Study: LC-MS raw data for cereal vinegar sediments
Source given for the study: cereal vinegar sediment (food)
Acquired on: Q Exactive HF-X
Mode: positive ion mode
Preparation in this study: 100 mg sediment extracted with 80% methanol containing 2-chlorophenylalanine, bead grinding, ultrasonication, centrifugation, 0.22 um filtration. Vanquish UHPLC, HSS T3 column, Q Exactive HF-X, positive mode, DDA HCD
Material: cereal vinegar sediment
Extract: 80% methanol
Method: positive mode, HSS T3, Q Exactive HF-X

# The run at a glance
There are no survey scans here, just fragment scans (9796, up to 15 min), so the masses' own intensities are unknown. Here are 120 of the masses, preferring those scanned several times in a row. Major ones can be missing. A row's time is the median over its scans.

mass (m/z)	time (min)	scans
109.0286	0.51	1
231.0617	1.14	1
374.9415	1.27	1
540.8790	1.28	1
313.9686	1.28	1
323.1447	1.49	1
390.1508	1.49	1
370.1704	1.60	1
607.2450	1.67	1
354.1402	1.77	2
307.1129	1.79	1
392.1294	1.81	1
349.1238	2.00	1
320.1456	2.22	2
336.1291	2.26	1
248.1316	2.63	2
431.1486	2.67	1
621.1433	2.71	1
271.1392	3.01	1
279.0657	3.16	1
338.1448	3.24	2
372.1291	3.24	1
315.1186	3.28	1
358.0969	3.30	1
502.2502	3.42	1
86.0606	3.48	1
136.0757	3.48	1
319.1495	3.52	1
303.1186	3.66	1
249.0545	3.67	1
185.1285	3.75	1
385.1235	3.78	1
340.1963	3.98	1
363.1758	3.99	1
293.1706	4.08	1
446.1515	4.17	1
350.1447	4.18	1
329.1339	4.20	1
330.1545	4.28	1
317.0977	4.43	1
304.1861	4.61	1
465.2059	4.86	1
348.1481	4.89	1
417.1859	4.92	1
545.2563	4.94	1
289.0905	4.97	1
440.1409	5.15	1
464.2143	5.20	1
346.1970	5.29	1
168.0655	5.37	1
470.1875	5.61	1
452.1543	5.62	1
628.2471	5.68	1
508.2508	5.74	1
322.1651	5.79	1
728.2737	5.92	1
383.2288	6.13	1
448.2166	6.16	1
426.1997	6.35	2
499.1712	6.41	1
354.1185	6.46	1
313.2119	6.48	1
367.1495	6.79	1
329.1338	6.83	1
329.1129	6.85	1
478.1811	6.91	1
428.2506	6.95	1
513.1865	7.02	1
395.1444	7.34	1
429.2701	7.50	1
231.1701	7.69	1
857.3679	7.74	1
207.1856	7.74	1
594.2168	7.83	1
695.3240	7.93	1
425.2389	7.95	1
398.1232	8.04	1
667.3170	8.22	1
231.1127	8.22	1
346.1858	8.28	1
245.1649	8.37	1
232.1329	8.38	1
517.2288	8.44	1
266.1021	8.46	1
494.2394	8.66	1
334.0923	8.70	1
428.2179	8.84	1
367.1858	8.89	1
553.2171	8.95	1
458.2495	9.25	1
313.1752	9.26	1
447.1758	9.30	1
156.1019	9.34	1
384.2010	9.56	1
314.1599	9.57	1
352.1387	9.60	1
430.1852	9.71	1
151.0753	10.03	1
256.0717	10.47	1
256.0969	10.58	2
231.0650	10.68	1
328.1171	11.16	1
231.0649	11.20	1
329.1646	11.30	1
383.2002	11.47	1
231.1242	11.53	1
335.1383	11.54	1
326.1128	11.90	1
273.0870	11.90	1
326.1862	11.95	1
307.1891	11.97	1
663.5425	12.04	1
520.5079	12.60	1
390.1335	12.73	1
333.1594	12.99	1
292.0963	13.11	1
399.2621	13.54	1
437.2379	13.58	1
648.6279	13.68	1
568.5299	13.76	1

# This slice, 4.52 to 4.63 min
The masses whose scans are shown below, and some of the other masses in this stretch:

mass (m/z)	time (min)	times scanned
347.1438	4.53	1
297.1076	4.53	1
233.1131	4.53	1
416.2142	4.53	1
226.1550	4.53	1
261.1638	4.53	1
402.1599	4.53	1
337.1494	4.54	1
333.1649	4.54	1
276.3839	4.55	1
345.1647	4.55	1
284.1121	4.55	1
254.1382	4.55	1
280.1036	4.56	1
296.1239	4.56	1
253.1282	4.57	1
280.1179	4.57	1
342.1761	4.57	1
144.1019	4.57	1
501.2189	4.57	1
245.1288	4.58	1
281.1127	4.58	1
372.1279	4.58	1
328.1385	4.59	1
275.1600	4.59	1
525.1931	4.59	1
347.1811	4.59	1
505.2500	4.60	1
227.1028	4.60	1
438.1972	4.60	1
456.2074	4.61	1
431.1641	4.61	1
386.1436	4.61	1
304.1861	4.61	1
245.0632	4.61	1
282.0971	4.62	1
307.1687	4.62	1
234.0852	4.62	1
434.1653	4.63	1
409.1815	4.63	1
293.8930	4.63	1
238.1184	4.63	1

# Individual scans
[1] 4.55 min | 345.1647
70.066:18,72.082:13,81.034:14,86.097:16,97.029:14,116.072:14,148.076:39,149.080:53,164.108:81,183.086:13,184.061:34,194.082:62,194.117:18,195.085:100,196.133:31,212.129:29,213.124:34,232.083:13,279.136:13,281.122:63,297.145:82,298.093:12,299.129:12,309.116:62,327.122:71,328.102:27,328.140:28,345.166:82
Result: Precursor loses NH3 to 328.140, C5H8O4 to 213.124. Small ions: 164.108 C10H14NO+, 116.072 C5H10NO2+, 97.029 C5H5O2+, 86.097 C5H12N+, 81.034 C5H5O+, 72.082 C4H10N+, 70.066 C4H8N+. Often a marker: 86.097 (leucine or isoleucine immonium), 70.066 (proline immonium); isomers are possible.

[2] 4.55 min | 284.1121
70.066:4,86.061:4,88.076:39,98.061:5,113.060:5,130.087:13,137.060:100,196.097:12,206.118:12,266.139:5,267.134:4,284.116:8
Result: [M+H]+ of C13H17NO6; a weak lead is COc1cc(CNC(COC(C)=O)C(=O)O)ccc1O or something close to it.
Chance of each structure for C13H17NO6 [M+H]+:
- 5% COc1cc(CNC(COC(C)=O)C(=O)O)ccc1O
- 5% O=C(O)CCC(NCCc1ccc(O)c(O)c1)C(=O)O (in silico)
- 90% something else
Peak assignments:
- m/z 284.116 C13H18NO6+ precursor
- m/z 206.118 C12H16NO2+
- m/z 196.097 C10H14NO3+
- m/z 137.060 C8H9O2+
- m/z 130.087 C6H12NO2+
- m/z 113.060 C6H9O2+
- m/z 98.061 C5H8NO+
- m/z 88.076 C4H10NO+
- m/z 70.066 C4H8N+

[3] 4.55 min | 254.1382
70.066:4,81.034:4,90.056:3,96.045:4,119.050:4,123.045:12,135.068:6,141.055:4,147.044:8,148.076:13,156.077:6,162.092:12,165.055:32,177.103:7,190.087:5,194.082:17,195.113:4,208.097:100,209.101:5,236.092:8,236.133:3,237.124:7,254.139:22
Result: Candidate ion formulas, none certain: C13H20NO4+ 0.61. Under C13H20NO4+: assigned product ions: 208.097 C11H14NO3+, 194.082 C10H12NO3+, 190.087 C11H12NO2+, 165.055 C9H9O3+, 162.092 C10H12NO+, 148.076 C9H10NO+, 141.055 C7H9O3+, 123.045 C7H7O2+, 96.045 C5H6NO+, 70.066 C4H8N+. Precursor loses C2H6O to 208.097.

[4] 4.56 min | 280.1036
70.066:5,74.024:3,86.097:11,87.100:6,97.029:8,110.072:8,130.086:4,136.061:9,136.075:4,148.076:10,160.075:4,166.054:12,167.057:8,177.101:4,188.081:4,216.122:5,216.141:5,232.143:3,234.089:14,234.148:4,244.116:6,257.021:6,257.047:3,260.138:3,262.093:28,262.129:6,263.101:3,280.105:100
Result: Precursor loses H2O to 262.093. Small ions: 110.072 C5H8N3+, 97.029 C5H5O2+, 86.097 C5H12N+, 74.024 C2H4NO2+, 70.066 C4H8N+. Often a marker: 110.072 (histidine immonium), 86.097 (leucine or isoleucine immonium), 70.066 (proline immonium); isomers are possible.

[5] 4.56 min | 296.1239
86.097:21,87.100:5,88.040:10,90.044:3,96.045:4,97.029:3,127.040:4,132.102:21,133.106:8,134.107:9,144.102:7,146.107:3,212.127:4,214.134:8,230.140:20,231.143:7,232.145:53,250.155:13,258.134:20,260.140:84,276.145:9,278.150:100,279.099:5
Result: Small ions: 144.102 C7H14NO2+, 132.102 C6H14NO2+, 88.040 C3H6NO2+, 86.097 C5H12N+. Often a marker: 86.097 (leucine or isoleucine immonium); isomers are possible.

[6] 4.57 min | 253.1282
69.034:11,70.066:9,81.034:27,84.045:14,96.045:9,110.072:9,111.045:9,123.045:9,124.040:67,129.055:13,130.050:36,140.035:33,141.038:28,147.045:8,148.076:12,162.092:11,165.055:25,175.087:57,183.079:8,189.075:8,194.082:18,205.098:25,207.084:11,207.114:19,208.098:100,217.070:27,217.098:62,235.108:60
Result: Small ions: 130.050 C5H8NO3+, 123.045 C7H7O2+, 111.045 C6H7O2+, 110.072 C5H8N3+, 96.045 C5H6NO+, 84.045 C4H6NO+, 81.034 C5H5O+, 70.066 C4H8N+, 69.034 C4H5O+.

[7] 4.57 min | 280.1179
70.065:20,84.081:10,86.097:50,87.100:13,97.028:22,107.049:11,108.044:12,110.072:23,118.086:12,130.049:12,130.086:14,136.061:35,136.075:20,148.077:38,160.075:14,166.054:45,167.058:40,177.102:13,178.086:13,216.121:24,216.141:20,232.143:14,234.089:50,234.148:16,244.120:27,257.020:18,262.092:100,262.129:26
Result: Best ion formula, uncertain: C14H18NO5+. May be an in-source fragment.

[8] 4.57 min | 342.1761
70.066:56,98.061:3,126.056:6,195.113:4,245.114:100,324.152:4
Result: Small ions: 126.056 C6H8NO2+, 70.066 C4H8N+. Often a marker: 70.066 (proline immonium); isomers are possible.

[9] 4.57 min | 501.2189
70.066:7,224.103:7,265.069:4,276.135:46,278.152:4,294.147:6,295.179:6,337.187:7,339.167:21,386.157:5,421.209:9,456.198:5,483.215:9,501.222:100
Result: Candidate ion formulas, none certain: C21H33N4O10+ 0.18. Precursor loses C6H10O5 to 339.167. Small ions: 70.066 C4H8N+. Often a marker: 70.066 (proline immonium); isomers are possible.

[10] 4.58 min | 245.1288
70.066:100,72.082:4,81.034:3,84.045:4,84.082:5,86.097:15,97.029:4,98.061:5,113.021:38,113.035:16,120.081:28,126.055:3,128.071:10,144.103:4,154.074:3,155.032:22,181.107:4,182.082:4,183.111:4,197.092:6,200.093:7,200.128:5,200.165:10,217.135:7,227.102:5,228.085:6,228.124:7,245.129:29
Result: [M+H]+ of C14H16N2O2; a weak lead is cyclo(L-Phe-D-Pro), O=C1NC(Cc2ccccc2)C(=O)N2CCCC12 or something close to it.
Peak assignments:
- m/z 245.129 C14H17N2O2+ precursor
- m/z 217.135 C13H17N2O+
- m/z 128.071 C6H10NO2+
- m/z 120.081 C8H10N+
- m/z 113.035 C4H5N2O2+
- m/z 98.061 C5H8NO+
- m/z 86.097 C5H12N+
- m/z 84.082 C5H10N+
- m/z 70.066 C4H8N+

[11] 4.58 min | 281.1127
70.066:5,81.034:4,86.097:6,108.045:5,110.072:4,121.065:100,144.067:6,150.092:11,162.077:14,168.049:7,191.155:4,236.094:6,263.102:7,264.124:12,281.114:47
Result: Likely formula C13H16N2O5 ([M+H]+, ion C13H17N2O5+).
Peak assignments:
- m/z 281.114 C13H17N2O5+ precursor
- m/z 236.094 C12H14NO4+
- m/z 162.077 C6H12NO4+
- m/z 150.092 C9H12NO+
- m/z 144.067 C6H10NO3+
- m/z 121.065 C8H9O+
- m/z 108.045 C6H6NO+
- m/z 86.097 C5H12N+
- m/z 81.034 C5H5O+
- m/z 70.066 C4H8N+

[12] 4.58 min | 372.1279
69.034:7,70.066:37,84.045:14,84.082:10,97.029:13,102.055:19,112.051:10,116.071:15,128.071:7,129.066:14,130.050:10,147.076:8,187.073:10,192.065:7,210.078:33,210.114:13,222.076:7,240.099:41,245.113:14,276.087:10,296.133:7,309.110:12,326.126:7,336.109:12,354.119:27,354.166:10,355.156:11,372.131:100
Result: Candidate ion formulas, none certain: C15H19N5NaO5+ 0.14. Precursor loses H2O to 354.119, 2 H2O to 336.109, C6H12O6 to 192.065. Small ions: 130.050 C5H8NO3+, 129.066 C5H9N2O2+, 128.071 C6H10NO2+, 116.071 C5H10NO2+, 112.051 C4H6N3O+, 102.055 C4H8NO2+, 97.029 C5H5O2+, 84.082 C5H10N+, 84.045 C4H6NO+, 70.066 C4H8N+, 69.034 C4H5O+. Often a marker: 84.082 (lysine or pipecolate immonium), 84.045 (glutamate or glutamine fragment), 70.066 (proline immonium); isomers are possible.

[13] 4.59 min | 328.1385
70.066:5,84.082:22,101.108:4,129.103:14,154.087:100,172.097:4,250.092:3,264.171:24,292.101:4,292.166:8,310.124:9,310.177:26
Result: Best ion formula, uncertain: C15H22NO7+. This ion alone may not settle the call.
Peak assignments:
- m/z 154.087 C8H12NO2+
- m/z 84.082 C5H10N+
- m/z 70.066 C4H8N+

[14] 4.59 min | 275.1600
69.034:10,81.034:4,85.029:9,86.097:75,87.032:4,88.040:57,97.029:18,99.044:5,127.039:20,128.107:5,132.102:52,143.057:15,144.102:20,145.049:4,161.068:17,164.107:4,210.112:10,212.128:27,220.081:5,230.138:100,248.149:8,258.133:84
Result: Best ion formula, uncertain: C12H23N2O5+. This ion alone may not settle the call.
Peak assignments:
- m/z 144.102 C7H14NO2+
- m/z 132.102 C6H14NO2+
- m/z 128.107 C7H14NO+
- m/z 127.039 C6H7O3+
- m/z 99.044 C5H7O2+
- m/z 97.029 C5H5O2+
- m/z 88.040 C3H6NO2+
- m/z 86.097 C5H12N+
- m/z 85.029 C4H5O2+
- m/z 69.034 C4H5O+

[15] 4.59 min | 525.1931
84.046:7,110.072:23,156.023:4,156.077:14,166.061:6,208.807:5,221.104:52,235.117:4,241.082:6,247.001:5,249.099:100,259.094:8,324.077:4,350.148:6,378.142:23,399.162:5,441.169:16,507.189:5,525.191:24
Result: Best ion formula, uncertain: C21H29N6O10+. A better scan would help confirm this.
Peak assignments:
- m/z 525.191 C21H29N6O10+ precursor
- m/z 350.148 C15H20N5O5+
- m/z 259.094 C10H15N2O6+
- m/z 235.117 C6H15N6O4+
- m/z 166.061 C7H8N3O2+
- m/z 156.077 C6H10N3O2+
- m/z 110.072 C5H8N3+
- m/z 84.046 C4H6NO+

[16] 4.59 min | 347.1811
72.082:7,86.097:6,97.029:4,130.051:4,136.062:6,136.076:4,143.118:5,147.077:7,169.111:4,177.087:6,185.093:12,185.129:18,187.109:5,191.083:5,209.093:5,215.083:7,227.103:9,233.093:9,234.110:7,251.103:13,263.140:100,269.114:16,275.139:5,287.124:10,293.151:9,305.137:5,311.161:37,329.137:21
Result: Candidate ion formulas, none certain: C15H27N2O7+ 0.58. If right, neutral C15H26N2O7, [M+H]+. Under C15H27N2O7+: fragment formulas: 311.161 C15H23N2O5+, 305.137 C12H21N2O7+, 293.151 C15H21N2O4+, 287.124 C12H19N2O6+, 269.114 C12H17N2O5+, 263.140 C14H19N2O3+, 251.103 C12H15N2O4+, 233.093 C12H13N2O3+, 227.103 C10H15N2O4+, 215.083 C12H11N2O2+, 187.109 C8H15N2O3+, 185.129 C9H17N2O2+, 185.093 C8H13N2O3+, 177.087 C6H13N2O4+, 147.077 C5H11N2O3+, 143.118 C7H15N2O+, 136.076 C8H10NO+, 86.097 C5H12N+, 72.082 C4H10N+. Precursor loses 2 H2O to 311.161, C6H10O5 to 185.129.

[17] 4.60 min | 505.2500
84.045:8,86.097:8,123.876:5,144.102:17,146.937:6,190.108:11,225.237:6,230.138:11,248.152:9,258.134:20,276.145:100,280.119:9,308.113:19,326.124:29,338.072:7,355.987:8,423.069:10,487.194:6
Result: Small ions: 144.102 C7H14NO2+, 86.097 C5H12N+, 84.045 C4H6NO+.

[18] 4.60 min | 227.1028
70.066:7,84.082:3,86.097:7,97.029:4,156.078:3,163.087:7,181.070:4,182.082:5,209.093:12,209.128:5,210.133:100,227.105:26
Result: Best ion formula, uncertain: C10H15N2O4+. Some main peaks are unassigned, so the spectrum may be mixed.

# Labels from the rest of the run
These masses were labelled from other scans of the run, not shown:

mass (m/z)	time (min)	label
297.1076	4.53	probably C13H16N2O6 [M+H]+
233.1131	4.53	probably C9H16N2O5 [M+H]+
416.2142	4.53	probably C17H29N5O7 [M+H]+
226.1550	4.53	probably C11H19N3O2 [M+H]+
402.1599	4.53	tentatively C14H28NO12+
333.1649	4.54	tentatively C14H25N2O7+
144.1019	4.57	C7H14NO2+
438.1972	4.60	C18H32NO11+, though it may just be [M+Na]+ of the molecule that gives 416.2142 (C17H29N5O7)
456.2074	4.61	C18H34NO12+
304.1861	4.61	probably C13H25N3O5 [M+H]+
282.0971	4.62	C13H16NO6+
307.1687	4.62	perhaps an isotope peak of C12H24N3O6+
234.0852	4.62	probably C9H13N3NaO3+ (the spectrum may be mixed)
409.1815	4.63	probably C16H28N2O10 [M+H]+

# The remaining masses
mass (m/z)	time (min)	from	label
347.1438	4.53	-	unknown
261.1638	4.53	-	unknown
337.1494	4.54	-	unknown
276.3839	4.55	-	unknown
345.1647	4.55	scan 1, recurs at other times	unknown (perhaps background, or a peak's tail)
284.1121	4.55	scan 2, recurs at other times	tentatively COc1cc(CNC(COC(C)=O)C(=O)O)ccc1O or an isomer, C13H17NO6 [M+H]+ (perhaps background, or a peak's tail)
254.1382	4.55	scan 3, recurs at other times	unknown (perhaps background, or a peak's tail)
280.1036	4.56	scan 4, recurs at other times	unknown (perhaps background, or a peak's tail)
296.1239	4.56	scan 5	unknown
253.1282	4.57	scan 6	unknown
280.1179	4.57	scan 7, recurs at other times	tentatively C14H18NO5+ (perhaps background, or a peak's tail)
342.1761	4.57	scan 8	unknown
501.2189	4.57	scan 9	unknown
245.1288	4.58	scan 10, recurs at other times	tentatively cyclo(L-Phe-D-Pro) or an isomer, C14H16N2O2 [M+H]+ (perhaps background, or a peak's tail)
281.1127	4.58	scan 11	probably C13H16N2O5 [M+H]+
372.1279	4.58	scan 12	unknown
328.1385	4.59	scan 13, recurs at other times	tentatively C15H22NO7+ (perhaps background, or a peak's tail)
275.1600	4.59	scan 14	tentatively C12H23N2O5+
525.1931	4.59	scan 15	tentatively C21H29N6O10+
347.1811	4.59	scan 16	unknown
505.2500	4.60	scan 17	unknown
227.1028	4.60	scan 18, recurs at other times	tentatively C10H15N2O4+ (the spectrum may be mixed) (perhaps background, or a peak's tail)
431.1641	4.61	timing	probably [M+Na]+ of the molecule that gives 409.1815 (C16H28N2O10)
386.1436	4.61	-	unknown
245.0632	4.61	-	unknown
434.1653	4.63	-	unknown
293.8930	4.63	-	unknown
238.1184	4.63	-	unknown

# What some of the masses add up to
- At 4.63 min, 2 masses probably come from one molecule, C16H28N2O10: 409.1815 [M+H]+ and 431.1641 [M+Na]+.